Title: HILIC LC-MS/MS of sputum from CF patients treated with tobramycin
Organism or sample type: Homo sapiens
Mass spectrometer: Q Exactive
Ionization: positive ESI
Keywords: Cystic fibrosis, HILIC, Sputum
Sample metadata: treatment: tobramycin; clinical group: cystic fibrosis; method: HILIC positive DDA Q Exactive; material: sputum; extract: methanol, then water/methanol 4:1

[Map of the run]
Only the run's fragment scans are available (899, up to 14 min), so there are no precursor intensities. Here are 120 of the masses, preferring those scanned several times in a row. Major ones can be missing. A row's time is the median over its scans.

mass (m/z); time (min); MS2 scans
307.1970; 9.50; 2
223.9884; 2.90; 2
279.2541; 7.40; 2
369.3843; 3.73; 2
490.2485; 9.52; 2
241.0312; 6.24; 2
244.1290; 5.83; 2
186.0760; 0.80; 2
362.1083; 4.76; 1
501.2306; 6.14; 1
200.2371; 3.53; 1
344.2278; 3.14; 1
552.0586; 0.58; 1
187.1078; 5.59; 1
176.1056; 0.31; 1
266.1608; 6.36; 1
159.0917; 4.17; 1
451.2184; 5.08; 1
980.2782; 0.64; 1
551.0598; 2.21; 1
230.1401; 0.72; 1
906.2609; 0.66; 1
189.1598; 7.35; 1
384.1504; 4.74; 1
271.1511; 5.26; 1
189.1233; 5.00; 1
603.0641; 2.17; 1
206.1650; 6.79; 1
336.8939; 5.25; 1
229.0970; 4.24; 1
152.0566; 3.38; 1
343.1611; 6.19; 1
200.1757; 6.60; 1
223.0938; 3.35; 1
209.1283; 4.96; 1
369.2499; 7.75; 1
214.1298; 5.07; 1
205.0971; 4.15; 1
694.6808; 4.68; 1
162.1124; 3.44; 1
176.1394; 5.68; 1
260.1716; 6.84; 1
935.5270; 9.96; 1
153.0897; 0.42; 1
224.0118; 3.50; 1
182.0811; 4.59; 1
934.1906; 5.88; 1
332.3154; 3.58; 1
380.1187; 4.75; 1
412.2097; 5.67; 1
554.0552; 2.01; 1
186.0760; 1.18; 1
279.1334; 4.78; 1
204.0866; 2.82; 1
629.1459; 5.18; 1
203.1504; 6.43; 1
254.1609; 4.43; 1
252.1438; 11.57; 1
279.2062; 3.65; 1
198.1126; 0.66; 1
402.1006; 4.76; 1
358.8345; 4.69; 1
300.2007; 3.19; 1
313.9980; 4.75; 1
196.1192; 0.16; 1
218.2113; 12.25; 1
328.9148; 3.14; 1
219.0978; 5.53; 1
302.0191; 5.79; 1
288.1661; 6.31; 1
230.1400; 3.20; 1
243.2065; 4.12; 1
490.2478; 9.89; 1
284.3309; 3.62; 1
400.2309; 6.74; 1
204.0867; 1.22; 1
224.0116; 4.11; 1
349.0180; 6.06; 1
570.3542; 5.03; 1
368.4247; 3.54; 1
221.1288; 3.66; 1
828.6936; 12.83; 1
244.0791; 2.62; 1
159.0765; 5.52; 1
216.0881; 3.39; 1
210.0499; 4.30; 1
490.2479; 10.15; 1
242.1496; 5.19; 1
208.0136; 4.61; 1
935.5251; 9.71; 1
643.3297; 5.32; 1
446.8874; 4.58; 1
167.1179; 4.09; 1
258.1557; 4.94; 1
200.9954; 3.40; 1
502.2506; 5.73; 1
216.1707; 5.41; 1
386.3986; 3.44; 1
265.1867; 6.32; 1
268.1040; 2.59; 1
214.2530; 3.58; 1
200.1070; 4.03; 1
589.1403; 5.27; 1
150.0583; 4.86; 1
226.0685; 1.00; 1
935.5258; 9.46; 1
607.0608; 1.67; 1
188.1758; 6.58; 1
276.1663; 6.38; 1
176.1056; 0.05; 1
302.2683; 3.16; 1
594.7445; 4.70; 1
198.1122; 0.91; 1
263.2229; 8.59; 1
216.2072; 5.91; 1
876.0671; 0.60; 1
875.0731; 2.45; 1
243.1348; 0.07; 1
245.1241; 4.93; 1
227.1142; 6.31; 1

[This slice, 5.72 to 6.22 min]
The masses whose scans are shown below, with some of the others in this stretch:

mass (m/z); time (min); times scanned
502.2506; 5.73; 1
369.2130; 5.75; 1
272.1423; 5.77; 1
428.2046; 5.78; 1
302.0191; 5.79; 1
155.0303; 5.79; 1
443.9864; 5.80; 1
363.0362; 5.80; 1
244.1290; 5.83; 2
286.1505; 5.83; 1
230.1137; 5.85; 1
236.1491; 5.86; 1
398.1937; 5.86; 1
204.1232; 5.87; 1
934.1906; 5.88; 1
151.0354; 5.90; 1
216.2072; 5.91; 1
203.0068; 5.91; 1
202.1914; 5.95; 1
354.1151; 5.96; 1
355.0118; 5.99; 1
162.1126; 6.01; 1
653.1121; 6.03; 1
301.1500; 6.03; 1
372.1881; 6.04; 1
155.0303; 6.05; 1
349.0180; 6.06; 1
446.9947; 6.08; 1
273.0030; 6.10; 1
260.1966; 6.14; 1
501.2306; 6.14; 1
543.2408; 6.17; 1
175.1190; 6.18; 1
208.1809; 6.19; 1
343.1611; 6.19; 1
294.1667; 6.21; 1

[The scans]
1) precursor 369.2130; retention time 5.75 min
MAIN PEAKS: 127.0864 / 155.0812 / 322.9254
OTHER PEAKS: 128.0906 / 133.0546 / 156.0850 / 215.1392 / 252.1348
Ion C17H29N4O5+, likely [M+H]+ of C17H28N4O5; structure open.
Peak assignments: 252.1348 C12H18N3O3+ (loss of C5H11NO2); 215.1392 C10H19N2O3+ (loss of C7H10N2O2); 155.0812 C7H11N2O2+; 127.0864 C6H11N2O+
Candidates for C17H28N4O5 [M+H]+, with the chance of each: CC(C)C(NC(=O)C1CCCN1C(=O)C1CCCN1C(=O)CN)C(=O)O (in silico) (19%); not listed (81%)

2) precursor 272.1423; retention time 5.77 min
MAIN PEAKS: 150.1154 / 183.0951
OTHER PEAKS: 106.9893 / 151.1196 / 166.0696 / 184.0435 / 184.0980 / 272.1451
Ranked ion formulas (unconfirmed): C12H22N3O2S+ 0.45.

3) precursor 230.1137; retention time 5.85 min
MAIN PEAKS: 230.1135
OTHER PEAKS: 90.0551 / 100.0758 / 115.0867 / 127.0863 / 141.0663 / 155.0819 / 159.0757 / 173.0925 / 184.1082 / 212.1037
Ion formula C9H16N3O4+; adduct and structure open.
Peak assignments: 230.1135 C9H16N3O4+ precursor; 212.1037 C9H14N3O3+ (loss of H2O); 184.1082 C8H14N3O2+ (loss of CH2O2); 173.0925 C7H13N2O3+ (loss of C2H3NO); 159.0757 C6H11N2O3+ (loss of C3H5NO); 155.0819 C7H11N2O2+ (loss of C2H5NO2); 141.0663 C6H9N2O2+ (loss of C3H7NO2); 127.0863 C6H11N2O+ (loss of C3H5NO3); 115.0867 C5H11N2O+ (loss of C4H5NO3); 100.0758 C5H10NO+ (loss of C4H6N2O3); 90.0551 C3H8NO2+ (loss of C6H8N2O2)

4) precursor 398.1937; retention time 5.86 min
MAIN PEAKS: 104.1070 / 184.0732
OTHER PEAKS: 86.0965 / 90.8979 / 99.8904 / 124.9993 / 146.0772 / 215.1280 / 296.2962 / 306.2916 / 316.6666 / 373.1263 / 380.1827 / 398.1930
Ion C16H33NO8P+, likely [M+H]+ of C16H32NO8P; structure open. Likely class: Glycerophospholipids.
Peak assignments: 398.1930 C16H33NO8P+ precursor; 380.1827 C16H31NO7P+ (loss of H2O); 215.1280 C11H19O4+ (loss of C5H14NO4P); 184.0732 C5H15NO4P+; 124.9993 C2H6O4P+; 104.1070 C5H14NO+; 86.0965 C5H12N+
Candidates for C16H32NO8P [M+H]+, with the chance of each: CCCC(=O)OCC(COP(=O)([O-])OCC[N+](C)(C)C)OC(=O)CCC (16%); CCCCCC(=O)OCC(COP(=O)([O-])OCC[N+](C)(C)C)OC(C)=O (7%); not listed (77%)

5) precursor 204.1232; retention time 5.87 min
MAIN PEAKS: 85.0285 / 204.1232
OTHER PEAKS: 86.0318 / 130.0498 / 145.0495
Ion formula C9H18NO4+; adduct and structure open. Likely class: Carboxylic acids and derivatives.
Peak assignments: 204.1232 C9H18NO4+ precursor; 145.0495 C6H9O4+ (loss of C3H9N); 130.0498 C5H8NO3+ (loss of C4H10O); 85.0285 C4H5O2+ (loss of C5H13NO2)

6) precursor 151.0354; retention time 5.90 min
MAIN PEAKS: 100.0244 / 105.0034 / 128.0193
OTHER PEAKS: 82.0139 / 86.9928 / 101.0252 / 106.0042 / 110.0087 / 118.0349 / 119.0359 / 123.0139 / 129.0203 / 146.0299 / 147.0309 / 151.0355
Likely magnesium adduct ion: MgC5H7N2O2+.

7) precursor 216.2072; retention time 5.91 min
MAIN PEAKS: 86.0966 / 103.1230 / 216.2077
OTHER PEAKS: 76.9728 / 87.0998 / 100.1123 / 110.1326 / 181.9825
Ion C11H26N3O+, likely [M+H]+ of C11H25N3O; structure open. Likely class: Carboxylic acids and derivatives.
Peak assignments: 216.2077 C11H26N3O+ precursor; 103.1230 C5H15N2+ (loss of C6H11NO); 100.1123 C6H14N+ (loss of C5H12N2O); 86.0966 C5H12N+ (loss of C6H14N2O)
Candidates for C11H25N3O [M+H]+, with the chance of each: CC(C)CC(N)C(=O)NCCCCCN (in silico) (12%); CCC(C)C(N)C(=O)NCCCCCN (in silico) (7%); not listed (81%)

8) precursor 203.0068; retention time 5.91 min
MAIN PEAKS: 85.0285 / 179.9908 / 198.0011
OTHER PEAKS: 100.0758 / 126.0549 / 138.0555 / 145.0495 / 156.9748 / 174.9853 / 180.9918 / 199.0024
No confident match or formula.

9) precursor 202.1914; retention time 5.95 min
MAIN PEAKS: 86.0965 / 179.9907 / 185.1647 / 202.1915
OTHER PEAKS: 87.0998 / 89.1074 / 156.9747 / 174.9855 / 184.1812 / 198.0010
Ion C10H24N3O+, likely [M+H]+ of C10H23N3O; structure open.
Peak assignments: 202.1915 C10H24N3O+ precursor; 185.1647 C10H21N2O+ (loss of NH3); 89.1074 C4H13N2+ (loss of C6H11NO); 86.0965 C5H12N+ (loss of C5H12N2O)

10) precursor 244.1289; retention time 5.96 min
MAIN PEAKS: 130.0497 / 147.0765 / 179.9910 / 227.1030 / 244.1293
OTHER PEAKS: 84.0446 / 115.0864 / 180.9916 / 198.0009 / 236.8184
[M+H]+ of C10H17N3O4; probably Pro-Gln, NC(=O)CCC(NC(=O)C1CCCN1)C(=O)O or a near isomer.
Peak assignments: 244.1293 C10H18N3O4+ precursor; 227.1030 C10H15N2O4+ (loss of NH3); 147.0765 C5H11N2O3+ (loss of C5H7NO); 130.0497 C5H8NO3+ (loss of C5H10N2O); 115.0864 C5H11N2O+ (loss of C5H7NO3); 84.0446 C4H6NO+ (loss of C6H12N2O3)

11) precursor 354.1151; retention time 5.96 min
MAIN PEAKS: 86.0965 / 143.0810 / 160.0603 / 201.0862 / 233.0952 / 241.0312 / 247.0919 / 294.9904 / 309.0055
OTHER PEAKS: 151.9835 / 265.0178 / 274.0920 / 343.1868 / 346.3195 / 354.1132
Ion C12H24N3O5S2+, likely [M+H]+ of C12H23N3O5S2; structure open. This scan alone may not settle the call.
Peak assignments: 354.1132 C12H24N3O5S2+ precursor; 265.0178 C7H11N3O4S2+•; 241.0312 C6H13N2O4S2+ (loss of C6H11NO); 233.0952 C9H17N2O3S+ (loss of C3H7NO2S); 201.0862 C8H13N2O4+ (loss of C4H11NOS2); 160.0603 C6H10NO4+ (loss of C6H14N2OS2); 151.9835 C3H6NO2S2+; 143.0810 C6H11N2O2+; 86.0965 C5H12N+
Candidates for C12H23N3O5S2 [M+H]+, with the chance of each: CCC(C)C(N)C(=O)NC(CSSCC(N)C(=O)O)C(=O)O (in silico) (6%); CC(C)CC(N)C(=O)NC(CSSCC(N)C(=O)O)C(=O)O (in silico) (6%); not listed (88%)

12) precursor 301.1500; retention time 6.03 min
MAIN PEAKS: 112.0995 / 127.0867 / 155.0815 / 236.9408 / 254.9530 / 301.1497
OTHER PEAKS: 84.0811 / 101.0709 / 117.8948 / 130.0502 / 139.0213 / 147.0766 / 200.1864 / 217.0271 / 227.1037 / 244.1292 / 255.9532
Low-mass fragments fit 155.0815 C7H11N2O2+, 147.0766 C5H11N2O3+, 130.0502 C5H8NO3+, 127.0867 C6H11N2O+, 101.0709 C4H9N2O+, 84.0811 C5H10N+.

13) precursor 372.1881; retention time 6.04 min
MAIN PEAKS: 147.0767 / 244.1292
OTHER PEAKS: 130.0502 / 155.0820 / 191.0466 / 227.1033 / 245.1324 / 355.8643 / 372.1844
Tentatively Gln-Pro-Gln, NC(=O)CCC(N)C(=O)N1CCCC1C(=O)NC(CCC(N)=O)C(=O)O or a related isomer (C15H25N5O6, [M+H]+).
Peak assignments: 372.1844 C15H26N5O6+ precursor; 244.1292 C10H18N3O4+ (loss of C5H8N2O2); 227.1033 C10H15N2O4+ (loss of C5H11N3O2); 155.0820 C7H11N2O2+; 147.0767 C5H11N2O3+; 130.0502 C5H8NO3+
Candidates for C15H25N5O6 [M+H]+, with the chance of each: Gln-Pro-Gln, NC(=O)CCC(N)C(=O)N1CCCC1C(=O)NC(CCC(N)=O)C(=O)O (10%); CC(NC(=O)CN)C(=O)N1CCCC1C(=O)NC(CCC(N)=O)C(=O)O (in silico) (3%); not listed (87%)

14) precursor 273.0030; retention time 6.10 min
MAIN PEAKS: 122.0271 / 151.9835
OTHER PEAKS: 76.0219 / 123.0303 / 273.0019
Ion C6H13N2O4S3+, likely [M+H]+ of C6H12N2O4S3; structure open. Likely class: Carboxylic acids and derivatives.
Peak assignments: 273.0019 C6H13N2O4S3+ precursor; 151.9835 C3H6NO2S2+ (loss of C3H7NO2S); 122.0271 C3H8NO2S+ (loss of C3H5NO2S2); 76.0219 C2H6NS+ (loss of C4H7NO4S2)
Candidates for C6H12N2O4S3 [M+H]+, with the chance of each: Bis(2-amino-2-carboxyethyl)trisulfide, NC(CSSSCC(N)C(=O)O)C(=O)O (48%); NC(CSSC(S)C(N)C(=O)O)C(=O)O (3%); NC(CSSCC(N)(S)C(=O)O)C(=O)O (3%); not listed (46%)

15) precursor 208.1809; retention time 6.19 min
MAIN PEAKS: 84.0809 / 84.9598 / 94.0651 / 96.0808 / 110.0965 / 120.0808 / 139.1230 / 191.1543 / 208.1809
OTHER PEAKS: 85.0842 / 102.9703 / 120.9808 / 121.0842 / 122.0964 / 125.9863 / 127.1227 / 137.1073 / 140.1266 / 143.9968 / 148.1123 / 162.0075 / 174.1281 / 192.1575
Ion C12H22N3+; neutral C12H21N3, RDBE 4; structure open.
Peak assignments: 208.1809 C12H22N3+ precursor; 191.1543 C12H19N2+ (loss of NH3); 148.1123 C10H14N+ (loss of C2H8N2); 139.1230 C8H15N2+ (loss of C4H7N); 137.1073 C8H13N2+ (loss of C4H9N); 127.1227 C7H15N2+ (loss of C5H7N); 122.0964 C8H12N+ (loss of C4H10N2); 120.0808 C8H10N+ (loss of C4H12N2); 110.0965 C7H12N+ (loss of C5H10N2); 96.0808 C6H10N+ (loss of C6H12N2); 94.0651 C6H8N+ (loss of C6H14N2); 84.0809 C5H10N+ (loss of C7H12N2)

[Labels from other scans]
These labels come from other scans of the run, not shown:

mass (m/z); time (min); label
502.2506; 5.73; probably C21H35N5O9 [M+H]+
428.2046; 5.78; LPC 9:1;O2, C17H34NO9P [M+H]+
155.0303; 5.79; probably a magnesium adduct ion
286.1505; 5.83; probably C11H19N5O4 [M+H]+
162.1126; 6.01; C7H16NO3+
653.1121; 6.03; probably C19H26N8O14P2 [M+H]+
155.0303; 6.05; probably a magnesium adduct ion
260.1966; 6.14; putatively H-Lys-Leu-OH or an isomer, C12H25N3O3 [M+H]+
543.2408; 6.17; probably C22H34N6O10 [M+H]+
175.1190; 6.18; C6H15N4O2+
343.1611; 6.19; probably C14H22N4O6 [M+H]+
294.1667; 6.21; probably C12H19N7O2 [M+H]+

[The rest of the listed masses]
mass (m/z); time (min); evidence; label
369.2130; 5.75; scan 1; probably C17H28N4O5 [M+H]+
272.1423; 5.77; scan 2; unlabelled
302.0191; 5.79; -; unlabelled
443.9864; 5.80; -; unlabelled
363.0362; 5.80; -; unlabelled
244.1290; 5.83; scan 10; likely Pro-Gln or an isomer, C10H17N3O4 [M+H]+
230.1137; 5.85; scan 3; C9H16N3O4+
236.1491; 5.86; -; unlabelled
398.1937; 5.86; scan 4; probably C16H32NO8P [M+H]+
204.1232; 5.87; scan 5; C9H18NO4+
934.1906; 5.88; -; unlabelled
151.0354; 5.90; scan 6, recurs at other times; probably a magnesium adduct ion (perhaps background, or a peak's tail)
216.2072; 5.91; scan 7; probably C11H25N3O [M+H]+
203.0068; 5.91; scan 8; unlabelled
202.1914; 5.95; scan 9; probably C10H23N3O [M+H]+
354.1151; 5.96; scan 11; probably C12H23N3O5S2 [M+H]+
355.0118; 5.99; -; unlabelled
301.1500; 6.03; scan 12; unlabelled
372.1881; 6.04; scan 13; tentatively Gln-Pro-Gln or an isomer, C15H25N5O6 [M+H]+
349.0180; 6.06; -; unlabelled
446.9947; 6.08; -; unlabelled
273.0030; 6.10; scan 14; probably C6H12N2O4S3 [M+H]+
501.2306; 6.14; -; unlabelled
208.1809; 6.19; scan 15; C12H22N3+